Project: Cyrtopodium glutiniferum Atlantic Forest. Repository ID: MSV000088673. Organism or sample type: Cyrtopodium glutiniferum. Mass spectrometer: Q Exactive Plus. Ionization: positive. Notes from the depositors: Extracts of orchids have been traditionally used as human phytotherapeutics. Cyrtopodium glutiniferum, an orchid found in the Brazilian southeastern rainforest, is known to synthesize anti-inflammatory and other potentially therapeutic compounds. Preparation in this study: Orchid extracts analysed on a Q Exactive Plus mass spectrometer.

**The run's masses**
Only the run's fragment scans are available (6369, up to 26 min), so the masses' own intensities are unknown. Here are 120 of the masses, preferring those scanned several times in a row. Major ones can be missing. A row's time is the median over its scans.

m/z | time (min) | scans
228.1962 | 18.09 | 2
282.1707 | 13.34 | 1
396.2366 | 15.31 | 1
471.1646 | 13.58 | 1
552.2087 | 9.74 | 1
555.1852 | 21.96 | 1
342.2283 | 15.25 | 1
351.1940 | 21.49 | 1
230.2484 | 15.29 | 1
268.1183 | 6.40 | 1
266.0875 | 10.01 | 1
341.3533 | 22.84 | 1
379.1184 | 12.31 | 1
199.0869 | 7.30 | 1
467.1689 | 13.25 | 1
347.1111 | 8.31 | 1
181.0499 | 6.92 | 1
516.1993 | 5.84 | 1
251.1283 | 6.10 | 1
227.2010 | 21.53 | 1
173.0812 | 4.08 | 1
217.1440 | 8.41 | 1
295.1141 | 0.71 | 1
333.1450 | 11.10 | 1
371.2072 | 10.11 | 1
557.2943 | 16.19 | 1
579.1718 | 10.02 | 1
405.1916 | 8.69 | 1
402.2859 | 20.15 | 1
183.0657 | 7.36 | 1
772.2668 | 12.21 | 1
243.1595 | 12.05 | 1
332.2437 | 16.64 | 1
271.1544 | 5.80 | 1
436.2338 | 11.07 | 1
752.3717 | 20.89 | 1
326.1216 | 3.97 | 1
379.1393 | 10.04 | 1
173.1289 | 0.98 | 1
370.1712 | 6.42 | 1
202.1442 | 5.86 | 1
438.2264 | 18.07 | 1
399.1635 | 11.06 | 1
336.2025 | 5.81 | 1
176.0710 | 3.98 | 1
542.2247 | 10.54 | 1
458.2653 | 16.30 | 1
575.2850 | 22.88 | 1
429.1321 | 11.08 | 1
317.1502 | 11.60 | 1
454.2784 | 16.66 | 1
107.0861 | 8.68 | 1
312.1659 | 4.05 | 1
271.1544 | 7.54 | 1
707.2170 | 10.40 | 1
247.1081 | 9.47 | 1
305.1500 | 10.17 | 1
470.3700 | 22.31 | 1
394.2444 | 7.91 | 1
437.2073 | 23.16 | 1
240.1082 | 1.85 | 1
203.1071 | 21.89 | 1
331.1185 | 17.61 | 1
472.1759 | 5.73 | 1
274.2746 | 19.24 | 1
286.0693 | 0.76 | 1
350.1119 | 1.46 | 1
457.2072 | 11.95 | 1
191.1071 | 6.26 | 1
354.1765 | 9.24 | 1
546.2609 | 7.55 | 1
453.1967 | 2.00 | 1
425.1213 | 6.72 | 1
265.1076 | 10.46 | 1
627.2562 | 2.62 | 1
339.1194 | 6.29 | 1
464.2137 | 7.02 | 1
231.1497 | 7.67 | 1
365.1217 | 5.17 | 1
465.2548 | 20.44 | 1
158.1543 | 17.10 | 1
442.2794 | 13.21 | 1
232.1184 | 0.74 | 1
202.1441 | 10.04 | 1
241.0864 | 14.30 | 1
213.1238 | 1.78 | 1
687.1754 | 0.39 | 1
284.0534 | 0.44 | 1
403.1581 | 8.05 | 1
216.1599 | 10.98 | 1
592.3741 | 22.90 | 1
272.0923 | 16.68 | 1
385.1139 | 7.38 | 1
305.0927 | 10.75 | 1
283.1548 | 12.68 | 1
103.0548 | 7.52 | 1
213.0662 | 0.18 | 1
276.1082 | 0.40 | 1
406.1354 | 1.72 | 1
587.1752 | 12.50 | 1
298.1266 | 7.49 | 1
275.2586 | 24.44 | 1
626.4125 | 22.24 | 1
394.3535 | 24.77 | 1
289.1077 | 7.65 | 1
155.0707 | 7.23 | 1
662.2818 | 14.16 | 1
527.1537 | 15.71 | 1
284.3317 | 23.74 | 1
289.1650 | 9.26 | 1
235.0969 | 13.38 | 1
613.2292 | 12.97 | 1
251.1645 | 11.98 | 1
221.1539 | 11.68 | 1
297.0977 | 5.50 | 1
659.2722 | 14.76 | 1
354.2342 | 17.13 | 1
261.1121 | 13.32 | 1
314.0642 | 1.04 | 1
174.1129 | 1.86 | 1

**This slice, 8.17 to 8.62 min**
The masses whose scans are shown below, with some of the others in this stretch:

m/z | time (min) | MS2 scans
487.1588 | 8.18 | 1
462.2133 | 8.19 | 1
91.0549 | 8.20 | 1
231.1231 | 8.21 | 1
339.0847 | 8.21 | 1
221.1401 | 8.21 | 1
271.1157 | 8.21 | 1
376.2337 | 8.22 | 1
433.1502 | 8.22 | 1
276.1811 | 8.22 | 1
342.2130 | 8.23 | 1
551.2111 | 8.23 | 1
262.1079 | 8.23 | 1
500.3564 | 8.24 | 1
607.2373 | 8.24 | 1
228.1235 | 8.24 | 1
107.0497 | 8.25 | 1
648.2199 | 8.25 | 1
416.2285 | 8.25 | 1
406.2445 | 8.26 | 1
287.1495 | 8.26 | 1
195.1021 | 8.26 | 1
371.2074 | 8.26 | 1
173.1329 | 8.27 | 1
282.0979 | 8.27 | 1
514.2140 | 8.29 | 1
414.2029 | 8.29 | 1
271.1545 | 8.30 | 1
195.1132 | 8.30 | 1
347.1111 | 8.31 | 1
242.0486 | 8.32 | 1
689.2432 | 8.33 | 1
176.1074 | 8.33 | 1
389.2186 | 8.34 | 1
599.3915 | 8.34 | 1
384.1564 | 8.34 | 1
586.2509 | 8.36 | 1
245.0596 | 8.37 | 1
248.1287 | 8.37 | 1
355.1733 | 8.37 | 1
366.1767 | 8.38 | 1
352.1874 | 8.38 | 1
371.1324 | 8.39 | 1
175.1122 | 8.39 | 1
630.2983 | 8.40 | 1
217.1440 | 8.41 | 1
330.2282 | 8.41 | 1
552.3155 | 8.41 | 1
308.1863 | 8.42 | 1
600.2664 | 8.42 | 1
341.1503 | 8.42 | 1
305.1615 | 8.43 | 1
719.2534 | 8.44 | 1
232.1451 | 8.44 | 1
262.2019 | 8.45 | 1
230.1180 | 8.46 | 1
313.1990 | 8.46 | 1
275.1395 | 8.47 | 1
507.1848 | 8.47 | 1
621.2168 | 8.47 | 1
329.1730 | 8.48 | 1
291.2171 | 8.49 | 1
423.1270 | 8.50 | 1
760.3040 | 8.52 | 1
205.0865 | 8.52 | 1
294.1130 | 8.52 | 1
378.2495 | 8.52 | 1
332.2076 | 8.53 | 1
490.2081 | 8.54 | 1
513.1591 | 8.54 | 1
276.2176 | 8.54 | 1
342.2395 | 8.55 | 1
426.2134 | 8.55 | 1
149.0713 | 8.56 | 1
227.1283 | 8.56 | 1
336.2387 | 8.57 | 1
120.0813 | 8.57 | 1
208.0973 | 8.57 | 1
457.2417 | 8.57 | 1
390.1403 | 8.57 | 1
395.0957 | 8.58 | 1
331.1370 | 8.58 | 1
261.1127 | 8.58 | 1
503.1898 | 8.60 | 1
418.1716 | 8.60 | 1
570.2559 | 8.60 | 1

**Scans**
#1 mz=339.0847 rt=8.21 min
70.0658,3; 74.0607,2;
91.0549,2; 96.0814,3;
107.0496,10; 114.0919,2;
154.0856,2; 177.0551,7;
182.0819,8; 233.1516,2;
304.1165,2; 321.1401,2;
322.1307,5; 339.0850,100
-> Fragments with one fitting formula: 114.0919 C6H12NO+, 107.0496 C7H7O+, 96.0814 C6H10N+, 91.0549 C7H7+, 74.0607 C3H8NO+, 70.0658 C4H8N+. Commonly read as 91.0549 (benzyl or tropylium), 70.0658 (proline immonium), though other structures fit.

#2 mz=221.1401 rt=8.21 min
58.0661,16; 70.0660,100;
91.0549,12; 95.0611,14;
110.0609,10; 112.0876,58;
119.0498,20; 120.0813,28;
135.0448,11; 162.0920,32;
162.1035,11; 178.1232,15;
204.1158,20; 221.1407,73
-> Ion formula probably C11H17N4O+. Estimated probability 0.65.
Peaks:
58.0661: C3H8N+
70.0660: C4H8N+
91.0549: C7H7+
95.0611: C5H7N2+
110.0609: C6H8NO+
112.0876: C5H10N3+
119.0498: C8H7O+
120.0813: C8H10N+
162.0920: C10H12NO+ loss of CH5N3
162.1035: C9H12N3+ loss of C2H5NO
221.1407: precursor

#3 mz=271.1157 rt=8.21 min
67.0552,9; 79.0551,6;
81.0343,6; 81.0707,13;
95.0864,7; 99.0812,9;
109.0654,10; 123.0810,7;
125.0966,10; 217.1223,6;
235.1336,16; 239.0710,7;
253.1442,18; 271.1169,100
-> Ion formula probably C11H20NaO6+. This spectrum alone may not be enough to confirm it. Estimated probability 0.51.
Peaks:
67.0552: C5H7+
79.0551: C6H7+
81.0343: C5H5O+
81.0707: C6H9+
95.0864: C7H11+
99.0812: C6H11O+
109.0654: C7H9O+
123.0810: C8H11O+
125.0966: C8H13O+
271.1169: precursor

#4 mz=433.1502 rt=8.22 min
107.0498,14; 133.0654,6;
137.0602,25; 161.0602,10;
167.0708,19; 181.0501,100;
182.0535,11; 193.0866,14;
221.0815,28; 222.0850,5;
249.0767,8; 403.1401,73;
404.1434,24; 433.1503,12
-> Likely formula C22H24O9 ([M+H]+, ion C22H25O9+). Estimated probability 0.85.
Candidates for C22H24O9 [M+H]+, with the chance of each:
C=C(C(=O)c1cc(OC)c(O)c(OC)c1)C(CO)C(=O)c1cc(OC)c(O)c(OC)c1 0.18
COc1cc(C2OC(=O)C3C(c4cc(OC)c(O)c(OC)c4)OCC23)cc(OC)c1O (in silico) 0.09
something else 0.73
Peaks:
107.0498: C7H7O+
133.0654: C9H9O+
137.0602: C8H9O2+
161.0602: C10H9O2+
167.0708: C9H11O3+
181.0501: C9H9O4+
193.0866: C11H13O3+
221.0815: C12H13O4+
249.0767: C13H13O5+
403.1401: C21H23O8+ loss of CH2O
433.1503: precursor

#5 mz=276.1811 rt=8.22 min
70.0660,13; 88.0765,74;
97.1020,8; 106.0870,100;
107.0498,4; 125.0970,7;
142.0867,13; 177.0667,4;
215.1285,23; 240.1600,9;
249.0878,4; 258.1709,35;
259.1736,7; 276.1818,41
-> Likely formula C13H25NO5 ([M+H]+, ion C13H26NO5+). Estimated probability 0.97.
Candidates for C13H25NO5 [M+H]+, with the chance of each:
O=C(O)CCCCCCCC(=O)OCCNCCO (in silico) 0.19
O=C(O)CCCCCCCC(=O)N(CCO)CCO (in silico) 0.05
something else 0.76
Peaks:
70.0660: C4H8N+
88.0765: C4H10NO+
97.1020: C7H13+
106.0870: C4H12NO2+
107.0498: C7H7O+
125.0970: C8H13O+
142.0867: C7H12NO2+
215.1285: C11H19O4+ loss of C2H7NO
240.1600: C13H22NO3+ loss of 2 H2O
258.1709: C13H24NO4+ loss of H2O
276.1818: precursor

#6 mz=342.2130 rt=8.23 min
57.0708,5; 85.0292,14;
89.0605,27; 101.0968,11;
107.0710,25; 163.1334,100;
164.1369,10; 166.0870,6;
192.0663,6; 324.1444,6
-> Likely CCCCOCCOCCOC1OC(CO)C(O)C(O)C1O or a close isomer (C14H28O8, [M+NH4]+). Estimated probability 0.71. Class: Organooxygen compounds.
Peaks:
57.0708: C4H9+
85.0292: C4H5O2+
89.0605: C4H9O2+
101.0968: C6H13O+
107.0710: C4H11O3+
163.1334: C8H19O3+
166.0870: C9H12NO2+

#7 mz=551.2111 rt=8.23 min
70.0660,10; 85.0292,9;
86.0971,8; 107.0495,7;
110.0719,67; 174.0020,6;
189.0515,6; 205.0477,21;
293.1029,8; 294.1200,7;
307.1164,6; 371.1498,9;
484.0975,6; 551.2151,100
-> Fragments with one fitting formula: 110.0719 C5H8N3+, 107.0495 C7H7O+, 86.0971 C5H12N+, 85.0292 C4H5O2+. Commonly read as 110.0719 (histidine immonium), though other structures fit.

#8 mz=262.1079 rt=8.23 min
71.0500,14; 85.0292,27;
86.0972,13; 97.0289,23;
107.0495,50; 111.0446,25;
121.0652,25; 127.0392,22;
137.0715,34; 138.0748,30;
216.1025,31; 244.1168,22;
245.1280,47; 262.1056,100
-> Precursor loses CH2O2 to 216.1025. Fragments with one fitting formula: 137.0715 C7H9N2O+, 127.0392 C6H7O3+, 121.0652 C8H9O+, 111.0446 C6H7O2+, 107.0495 C7H7O+, 97.0289 C5H5O2+, 85.0292 C4H5O2+.

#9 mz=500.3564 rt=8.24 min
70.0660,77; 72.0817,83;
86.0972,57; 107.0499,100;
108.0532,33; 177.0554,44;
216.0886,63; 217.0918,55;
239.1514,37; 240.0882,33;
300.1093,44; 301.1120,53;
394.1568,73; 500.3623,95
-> Fragments with one fitting formula: 107.0499 C7H7O+, 86.0972 C5H12N+. Commonly read as 86.0972 (leucine or isoleucine immonium), though other structures fit.

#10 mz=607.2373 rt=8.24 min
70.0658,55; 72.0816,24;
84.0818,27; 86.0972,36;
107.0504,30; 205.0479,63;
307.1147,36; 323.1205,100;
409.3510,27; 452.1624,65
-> Fragments with one fitting formula: 86.0972 C5H12N+, 72.0816 C4H10N+, 70.0658 C4H8N+. Commonly read as 86.0972 (leucine or isoleucine immonium), 70.0658 (proline immonium), though other structures fit.

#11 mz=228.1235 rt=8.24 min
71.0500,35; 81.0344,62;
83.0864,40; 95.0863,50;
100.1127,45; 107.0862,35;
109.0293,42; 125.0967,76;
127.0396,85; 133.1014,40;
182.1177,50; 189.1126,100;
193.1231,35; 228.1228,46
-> Ion formula C11H18NO4+; adduct and structure open. Estimated probability 1.00.
Peaks:
71.0500: C4H7O+
81.0344: C5H5O+
83.0864: C6H11+
95.0863: C7H11+
100.1127: C6H14N+
107.0862: C8H11+
109.0293: C6H5O2+
125.0967: C8H13O+
127.0396: C6H7O3+
133.1014: C10H13+ loss of CH5NO4
182.1177: C10H16NO2+ loss of CH2O2
189.1126: C9H17O4+ loss of C2HN
228.1228: precursor

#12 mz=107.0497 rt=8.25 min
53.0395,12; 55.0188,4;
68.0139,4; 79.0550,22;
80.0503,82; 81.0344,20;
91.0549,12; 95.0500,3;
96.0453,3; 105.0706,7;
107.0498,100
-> Ion formula C7H7O+; adduct and structure open. May be an in-source fragment.

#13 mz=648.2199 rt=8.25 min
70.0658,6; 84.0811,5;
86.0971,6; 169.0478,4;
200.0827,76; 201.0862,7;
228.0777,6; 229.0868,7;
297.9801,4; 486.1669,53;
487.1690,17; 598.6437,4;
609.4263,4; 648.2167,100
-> Fragments with one fitting formula: 86.0971 C5H12N+, 84.0811 C5H10N+, 70.0658 C4H8N+.

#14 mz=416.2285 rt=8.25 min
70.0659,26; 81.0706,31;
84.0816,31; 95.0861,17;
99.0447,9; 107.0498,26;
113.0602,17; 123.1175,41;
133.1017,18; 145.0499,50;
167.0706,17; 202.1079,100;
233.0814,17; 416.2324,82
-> Likely formula C20H33NO8 ([M+H]+, ion C20H34NO8+). Estimated probability 0.74.
Candidates for C20H33NO8 [M+H]+, with the chance of each:
COC(=O)CCC(=O)OC1CC(C)(C)N(CCOC(=O)CCC(=O)O)C(C)(C)C1 (in silico) 0.18
something else 0.82
Peaks:
70.0659: C4H8N+
81.0706: C6H9+
84.0816: C5H10N+
95.0861: C7H11+
99.0447: C5H7O2+
107.0498: C7H7O+
113.0602: C6H9O2+
123.1175: C9H15+
133.1017: C10H13+
145.0499: C6H9O4+
167.0706: C9H11O3+
202.1079: C9H16NO4+
416.2324: precursor

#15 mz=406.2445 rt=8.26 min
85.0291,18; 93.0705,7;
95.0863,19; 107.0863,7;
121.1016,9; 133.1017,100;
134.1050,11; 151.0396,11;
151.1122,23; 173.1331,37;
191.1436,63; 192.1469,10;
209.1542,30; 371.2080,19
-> Likely formula C19H32O8 ([M+NH4]+, ion C19H36NO8+). Estimated probability 0.97. Class: Prenol lipids.
Candidates for C19H32O8 [M+NH4]+, with the chance of each:
CC(=O)CCC1=C(C)C(OC2OC(CO)C(O)C(O)C2O)C(O)CC1(C)C 0.06
Icariside B8, CC(=O)CCC1=C(C)C(O)C(OC2OC(CO)C(O)C(O)C2O)CC1(C)C 0.06
CC(=O)CCC1C(C)=CC(OC2OC(CO)C(O)C(O)C2O)C(O)C1(C)C 0.03
something else 0.85
Peaks:
85.0291: C4H5O2+
93.0705: C7H9+
95.0863: C7H11+
107.0863: C8H11+
121.1016: C9H13+
133.1017: C10H13+
151.0396: C8H7O3+
151.1122: C10H15O+
173.1331: C13H17+
191.1436: C13H19O+
209.1542: C13H21O2+
371.2080: C19H31O7+ loss of H2O + NH3

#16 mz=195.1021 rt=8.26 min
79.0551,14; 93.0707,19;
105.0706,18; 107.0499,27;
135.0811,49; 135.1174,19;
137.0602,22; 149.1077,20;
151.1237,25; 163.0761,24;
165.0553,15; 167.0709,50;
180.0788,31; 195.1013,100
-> Ion formula C11H15O3+; adduct and structure open. Estimated probability 1.00.
Peaks:
79.0551: C6H7+
93.0707: C7H9+
105.0706: C8H9+ loss of C3H6O3
107.0499: C7H7O+ loss of C4H8O2
135.0811: C9H11O+ loss of C2H4O2
137.0602: C8H9O2+ loss of C3H6O
163.0761: C10H11O2+ loss of CH4O
165.0553: C9H9O3+ loss of C2H6
167.0709: C9H11O3+ loss of C2H4
180.0788: C10H12O3+•
195.1013: precursor

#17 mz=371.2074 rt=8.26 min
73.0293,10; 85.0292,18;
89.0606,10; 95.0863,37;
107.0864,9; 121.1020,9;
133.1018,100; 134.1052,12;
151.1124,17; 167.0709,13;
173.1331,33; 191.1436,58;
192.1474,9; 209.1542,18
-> Appears at about the same time as scan 15, and together they fit one molecule, C19H32O8, as [M+NH4]+ there and [M+H-H2O]+ here. The ion is then C19H31O7+.
Peaks:
73.0293: C3H5O2+
85.0292: C4H5O2+
89.0606: C4H9O2+
95.0863: C7H11+
107.0864: C8H11+
121.1020: C9H13+
133.1018: C10H13+
151.1124: C10H15O+
167.0709: C9H11O3+
173.1331: C13H17+
191.1436: C13H19O+
209.1542: C13H21O2+

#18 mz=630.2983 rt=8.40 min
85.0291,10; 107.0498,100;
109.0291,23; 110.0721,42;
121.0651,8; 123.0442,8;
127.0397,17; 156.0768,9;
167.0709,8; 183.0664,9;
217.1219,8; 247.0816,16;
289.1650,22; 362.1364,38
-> Likely formula C26H44O16 ([M+NH4]+, ion C26H48NO16+). This scan alone may not settle the call. Estimated probability 0.89.
Candidates for C26H44O16 [M+NH4]+, with the chance of each:
CC(CC=CCC(C)C(CC(=O)O)OC1OC(CO)C(O)C(O)C1O)C(CC(=O)O)OC1OC(CO)C(O)C(O)C1O 0.14
something else 0.86
Peaks:
85.0291: C4H5O2+
107.0498: C7H7O+
109.0291: C6H5O2+
121.0651: C8H9O+
123.0442: C7H7O2+
127.0397: C6H7O3+
167.0709: C9H11O3+
183.0664: C9H11O4+
247.0816: C10H15O7+

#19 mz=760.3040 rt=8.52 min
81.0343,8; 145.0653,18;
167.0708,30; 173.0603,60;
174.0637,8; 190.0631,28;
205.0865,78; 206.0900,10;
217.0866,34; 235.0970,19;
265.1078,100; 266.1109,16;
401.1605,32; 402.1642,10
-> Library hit: Eleutheroside E; C34H46O18; [M+NH4]+; c1(OC)cc(C2OCC3C(c4cc(OC)c(OC5OC(CO)C(O)C(O)C5O)c(OC)c4)OCC23)cc(OC)c1OC1OC(CO)C(O)C(O)C1O. Stereochemistry is not determined.
Peaks:
81.0343: C5H5O+
145.0653: C10H9O+
167.0708: C9H11O3+
173.0603: C11H9O2+
190.0631: C11H10O3+•
205.0865: C12H13O3+
217.0866: C13H13O3+
235.0970: C13H15O4+
265.1078: C14H17O5+
401.1605: C22H25O7+

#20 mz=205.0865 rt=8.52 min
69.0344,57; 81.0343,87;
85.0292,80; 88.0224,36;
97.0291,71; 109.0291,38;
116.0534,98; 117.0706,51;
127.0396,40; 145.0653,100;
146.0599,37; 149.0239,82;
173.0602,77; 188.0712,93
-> Ion formula C12H13O3+; adduct and structure open. Estimated probability 0.98.
Peaks:
69.0344: C4H5O+
81.0343: C5H5O+
85.0292: C4H5O2+
97.0291: C5H5O2+
109.0291: C6H5O2+ loss of C6H8O
117.0706: C9H9+ loss of C3H4O3
127.0396: C6H7O3+ loss of C6H6
145.0653: C10H9O+ loss of C2H4O2
149.0239: C8H5O3+ loss of C4H8
173.0602: C11H9O2+ loss of CH4O

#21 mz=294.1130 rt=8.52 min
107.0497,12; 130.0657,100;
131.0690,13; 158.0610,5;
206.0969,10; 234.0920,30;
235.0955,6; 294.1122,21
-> Likely formula C18H15NO3 ([M+H]+, ion C18H16NO3+). Estimated probability 0.92.
Peaks:
107.0497: C7H7O+
130.0657: C9H8N+
158.0610: C10H8NO+
206.0969: C15H12N+ loss of C3H4O3
234.0920: C16H12NO+ loss of C2H4O2
294.1122: precursor

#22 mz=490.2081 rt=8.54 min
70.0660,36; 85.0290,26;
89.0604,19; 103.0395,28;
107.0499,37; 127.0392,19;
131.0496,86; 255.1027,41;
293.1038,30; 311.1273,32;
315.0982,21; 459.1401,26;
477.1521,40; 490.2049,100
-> Fragments with one fitting formula: 127.0392 C6H7O3+, 107.0499 C7H7O+, 103.0395 C4H7O3+, 89.0604 C4H9O2+, 85.0290 C4H5O2+. Commonly read as 89.0604 (polyethylene glycol unit), though other structures fit.

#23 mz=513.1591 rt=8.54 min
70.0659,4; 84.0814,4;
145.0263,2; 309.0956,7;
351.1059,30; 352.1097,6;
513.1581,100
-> Precursor loses C6H10O5 to 351.1059. Fragments with one fitting formula: 84.0814 C5H10N+, 70.0659 C4H8N+.

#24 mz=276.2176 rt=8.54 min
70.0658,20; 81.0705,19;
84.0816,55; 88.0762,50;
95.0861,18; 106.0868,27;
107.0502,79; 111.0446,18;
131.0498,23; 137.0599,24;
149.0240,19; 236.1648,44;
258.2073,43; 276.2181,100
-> Ion formula probably C14H30NO4+. Estimated probability 0.60.
Peaks:
70.0658: C4H8N+
81.0705: C6H9+
84.0816: C5H10N+
88.0762: C4H10NO+
95.0861: C7H11+
106.0868: C4H12NO2+
107.0502: C7H7O+
111.0446: C6H7O2+
137.0599: C8H9O2+
258.2073: C14H28NO3+ loss of H2O
276.2181: precursor

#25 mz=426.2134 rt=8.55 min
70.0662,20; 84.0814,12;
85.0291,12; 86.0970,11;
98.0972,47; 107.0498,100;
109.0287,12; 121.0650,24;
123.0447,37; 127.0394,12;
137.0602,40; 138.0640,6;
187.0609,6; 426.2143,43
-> Ion formula probably C21H32NO8+. Estimated probability 0.58.
Peaks:
70.0662: C4H8N+
84.0814: C5H10N+
85.0291: C4H5O2+
86.0970: C5H12N+
98.0972: C6H12N+
107.0498: C7H7O+
109.0287: C6H5O2+
121.0650: C8H9O+
123.0447: C7H7O2+
127.0394: C6H7O3+
137.0602: C8H9O2+
187.0609: C8H11O5+
426.2143: precursor

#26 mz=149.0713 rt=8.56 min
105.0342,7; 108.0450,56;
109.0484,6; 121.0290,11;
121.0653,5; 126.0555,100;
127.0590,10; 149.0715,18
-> Ion formula probably C8H9N2O+. Some main peaks are unassigned, so the spectrum may be mixed.

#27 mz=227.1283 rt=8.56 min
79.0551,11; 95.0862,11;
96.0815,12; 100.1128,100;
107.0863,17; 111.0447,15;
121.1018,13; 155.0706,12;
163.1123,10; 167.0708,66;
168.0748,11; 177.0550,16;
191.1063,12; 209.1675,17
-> Ion formula C12H19O4+; adduct and structure open. May be an in-source fragment.

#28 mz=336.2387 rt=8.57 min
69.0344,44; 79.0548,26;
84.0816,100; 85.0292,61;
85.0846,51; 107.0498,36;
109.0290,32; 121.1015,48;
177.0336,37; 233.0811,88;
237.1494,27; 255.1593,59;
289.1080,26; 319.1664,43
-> Ion formula probably C16H34NO6+. Estimated probability 0.59.
Peaks:
69.0344: C4H5O+
79.0548: C6H7+
85.0292: C4H5O2+
107.0498: C7H7O+
109.0290: C6H5O2+
121.1015: C9H13+
237.1494: C14H21O3+

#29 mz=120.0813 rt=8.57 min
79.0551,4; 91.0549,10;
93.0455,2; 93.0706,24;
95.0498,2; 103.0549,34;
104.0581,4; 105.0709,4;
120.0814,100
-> Ion formula C8H10N+; adduct and structure open. May be an in-source fragment. Estimated probability 1.00.
Peaks:
79.0551: C6H7+ loss of C2H3N
91.0549: C7H7+ loss of CH3N
93.0706: C7H9+ loss of HCN
103.0549: C8H7+ loss of NH3
120.0814: precursor

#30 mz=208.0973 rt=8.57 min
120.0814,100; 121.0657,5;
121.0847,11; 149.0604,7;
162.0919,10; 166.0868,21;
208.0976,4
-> Level 3: C11H13NO3 | [M+H]+ | N-acetylphenylalanine or isomer | C(Cc1ccccc1)(NC(C)=O)C(=O)O.
Peaks:
120.0814: C8H10N+ loss of C3H4O3
149.0604: C9H9O2+ loss of C2H5NO
162.0919: C10H12NO+ loss of CH2O2
166.0868: C9H12NO2+ loss of C2H2O
208.0976: precursor

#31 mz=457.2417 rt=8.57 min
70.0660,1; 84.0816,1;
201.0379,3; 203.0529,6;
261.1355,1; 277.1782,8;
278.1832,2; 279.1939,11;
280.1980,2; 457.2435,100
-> Precursor loses C6H12O6 to 277.1782. Fragments with one fitting formula: 84.0816 C5H10N+.

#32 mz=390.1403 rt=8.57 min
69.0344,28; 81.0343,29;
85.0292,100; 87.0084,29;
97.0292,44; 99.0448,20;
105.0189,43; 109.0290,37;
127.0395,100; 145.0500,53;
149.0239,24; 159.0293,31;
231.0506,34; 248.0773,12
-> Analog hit: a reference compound | Cc1cc(OC2OC(COC(=O)CC(=O)O)C(O)C(O)C2O)c(C(C)C)cc1O | [M+NH4]+ | delta -42.0470 | -C3H6. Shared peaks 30, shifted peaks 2. That gives C16H20O10 ([M+NH4]+). The formula is firmer than the structure.
Peaks:
69.0344: C4H5O+
81.0343: C5H5O+
85.0292: C4H5O2+
87.0084: C3H3O3+
97.0292: C5H5O2+
99.0448: C5H7O2+
105.0189: C3H5O4+
109.0290: C6H5O2+
127.0395: C6H7O3+
145.0500: C6H9O4+
159.0293: C6H7O5+
231.0506: C9H11O7+

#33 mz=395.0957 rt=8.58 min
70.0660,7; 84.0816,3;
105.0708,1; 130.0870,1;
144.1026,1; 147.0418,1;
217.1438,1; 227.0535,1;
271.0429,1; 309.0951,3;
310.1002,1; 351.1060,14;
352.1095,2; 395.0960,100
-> Elutes with scan 32, and the two masses fit one molecule, C16H20O10, as [M+NH4]+ there and [M+Na]+ here. Without that clue: Precursor loses CO2 to 351.1060, C3H2O3 to 309.0951. Fragments with one fitting formula: 144.1026 C7H14NO2+, 130.0870 C6H12NO2+, 105.0708 C8H9+, 84.0816 C5H10N+, 70.0660 C4H8N+. Commonly read as 84.0816 (lysine or pipecolate immonium), 70.0660 (proline immonium), though other structures fit.

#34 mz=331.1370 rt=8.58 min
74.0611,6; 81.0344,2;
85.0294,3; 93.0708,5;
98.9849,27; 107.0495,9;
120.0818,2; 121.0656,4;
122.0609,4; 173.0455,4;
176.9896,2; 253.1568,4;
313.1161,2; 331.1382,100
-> Ion formula probably C13H24NaO8+. Another ion of the same compound would help confirm this. Estimated probability 0.58.
Peaks:
81.0344: C5H5O+
85.0294: C4H5O2+
93.0708: C7H9+
107.0495: C7H7O+
121.0656: C8H9O+
173.0455: C7H9O5+
331.1382: precursor

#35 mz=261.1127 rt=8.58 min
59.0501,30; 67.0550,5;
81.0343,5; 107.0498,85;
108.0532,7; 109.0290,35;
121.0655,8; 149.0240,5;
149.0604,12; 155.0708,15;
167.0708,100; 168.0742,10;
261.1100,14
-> Likely formula C15H16O4 ([M+H]+, ion C15H17O4+). Estimated probability 0.99.
Peaks:
59.0501: C3H7O+
67.0550: C5H7+
81.0343: C5H5O+
107.0498: C7H7O+
109.0290: C6H5O2+
121.0655: C8H9O+
149.0240: C8H5O3+
149.0604: C9H9O2+
155.0708: C8H11O3+
167.0708: C9H11O3+ loss of C6H6O

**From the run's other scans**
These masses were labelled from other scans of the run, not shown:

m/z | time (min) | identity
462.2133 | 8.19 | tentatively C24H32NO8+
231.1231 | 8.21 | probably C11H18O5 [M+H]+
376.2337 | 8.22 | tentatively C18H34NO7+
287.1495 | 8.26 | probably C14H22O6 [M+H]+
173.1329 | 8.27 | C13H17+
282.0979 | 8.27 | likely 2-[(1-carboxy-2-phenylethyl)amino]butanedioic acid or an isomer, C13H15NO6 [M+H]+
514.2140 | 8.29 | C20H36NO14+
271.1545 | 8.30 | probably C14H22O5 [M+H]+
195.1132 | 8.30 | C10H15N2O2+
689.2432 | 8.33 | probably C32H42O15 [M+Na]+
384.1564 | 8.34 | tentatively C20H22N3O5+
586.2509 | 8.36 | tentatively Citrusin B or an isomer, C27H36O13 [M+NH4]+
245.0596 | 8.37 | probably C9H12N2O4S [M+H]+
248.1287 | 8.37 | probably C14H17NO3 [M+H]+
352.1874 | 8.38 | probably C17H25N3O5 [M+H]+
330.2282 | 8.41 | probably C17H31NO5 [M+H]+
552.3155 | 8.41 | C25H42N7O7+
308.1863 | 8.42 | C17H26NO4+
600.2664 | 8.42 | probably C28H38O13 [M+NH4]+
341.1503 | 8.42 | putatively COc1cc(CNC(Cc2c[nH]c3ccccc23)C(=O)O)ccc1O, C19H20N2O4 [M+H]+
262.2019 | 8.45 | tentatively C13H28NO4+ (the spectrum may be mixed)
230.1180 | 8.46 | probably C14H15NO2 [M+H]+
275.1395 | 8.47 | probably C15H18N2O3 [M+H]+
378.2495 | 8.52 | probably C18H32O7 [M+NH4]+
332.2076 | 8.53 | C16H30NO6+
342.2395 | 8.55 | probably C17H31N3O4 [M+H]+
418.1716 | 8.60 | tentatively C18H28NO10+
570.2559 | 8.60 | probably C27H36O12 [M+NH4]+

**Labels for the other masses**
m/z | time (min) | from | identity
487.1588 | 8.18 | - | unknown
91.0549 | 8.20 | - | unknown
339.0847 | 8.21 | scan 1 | unknown
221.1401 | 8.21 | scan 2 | tentatively C11H17N4O+
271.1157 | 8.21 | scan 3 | tentatively C11H20NaO6+
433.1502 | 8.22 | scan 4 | probably C22H24O9 [M+H]+
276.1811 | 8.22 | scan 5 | probably C13H25NO5 [M+H]+
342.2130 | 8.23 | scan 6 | likely CCCCOCCOCCOC1OC(CO)C(O)C(O)C1O or an isomer, C14H28O8 [M+NH4]+, usually a lab contaminant
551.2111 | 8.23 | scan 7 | unknown
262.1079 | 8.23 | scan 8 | unknown
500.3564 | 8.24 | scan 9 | unknown
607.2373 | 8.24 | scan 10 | unknown
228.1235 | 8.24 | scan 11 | C11H18NO4+
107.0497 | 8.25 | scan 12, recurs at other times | probably C7H7O+ (perhaps background, or a peak's tail)
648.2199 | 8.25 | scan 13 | unknown
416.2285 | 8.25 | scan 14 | probably C20H33NO8 [M+H]+
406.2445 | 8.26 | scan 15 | probably C19H32O8 [M+NH4]+
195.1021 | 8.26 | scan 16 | C11H15O3+
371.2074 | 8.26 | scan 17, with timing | probably [M+H-H2O]+ of the molecule that gives 406.2445 (C19H32O8)
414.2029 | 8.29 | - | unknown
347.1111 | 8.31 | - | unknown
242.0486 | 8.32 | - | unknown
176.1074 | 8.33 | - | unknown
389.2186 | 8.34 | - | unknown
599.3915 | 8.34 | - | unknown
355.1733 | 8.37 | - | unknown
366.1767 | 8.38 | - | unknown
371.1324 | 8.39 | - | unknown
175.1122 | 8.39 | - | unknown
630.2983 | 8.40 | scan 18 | probably C26H44O16 [M+NH4]+
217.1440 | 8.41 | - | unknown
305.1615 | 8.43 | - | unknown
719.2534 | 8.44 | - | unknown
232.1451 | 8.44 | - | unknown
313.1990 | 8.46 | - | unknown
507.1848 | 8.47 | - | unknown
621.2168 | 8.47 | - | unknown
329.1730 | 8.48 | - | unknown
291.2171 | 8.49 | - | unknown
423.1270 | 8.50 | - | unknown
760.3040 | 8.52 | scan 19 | putatively Eleutheroside E or an isomer, C34H46O18 [M+NH4]+
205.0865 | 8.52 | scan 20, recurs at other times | C12H13O3+ (perhaps background, or a peak's tail)
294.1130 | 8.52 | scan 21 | probably C18H15NO3 [M+H]+
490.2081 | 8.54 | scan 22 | unknown
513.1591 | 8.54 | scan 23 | unknown
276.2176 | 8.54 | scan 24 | tentatively C14H30NO4+
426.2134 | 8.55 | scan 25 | tentatively C21H32NO8+
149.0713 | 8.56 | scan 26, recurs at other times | tentatively C8H9N2O+ (the spectrum may be mixed) (perhaps background, or a peak's tail)
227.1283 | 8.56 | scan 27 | probably C12H19O4+
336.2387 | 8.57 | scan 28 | tentatively C16H34NO6+
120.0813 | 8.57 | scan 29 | C8H10N+
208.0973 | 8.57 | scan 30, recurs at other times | tentatively N-acetylphenylalanine or an isomer, C11H13NO3 [M+H]+ (perhaps background, or a peak's tail)
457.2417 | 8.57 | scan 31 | unknown
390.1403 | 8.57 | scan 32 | probably C16H20O10 [M+NH4]+
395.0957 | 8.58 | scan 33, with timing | probably [M+Na]+ of the molecule that gives 390.1403 (C16H20O10)
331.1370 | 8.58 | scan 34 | tentatively C13H24NaO8+
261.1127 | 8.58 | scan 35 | probably C15H16O4 [M+H]+
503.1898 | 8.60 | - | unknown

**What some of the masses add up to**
- At 8.26 min, 2 masses probably come from one molecule, C19H32O8: 406.2445 [M+NH4]+ and 371.2074 [M+H-H2O]+.
- At 8.57 min, 2 masses probably come from one molecule, C16H20O10: 390.1403 [M+NH4]+ and 395.0957 [M+Na]+.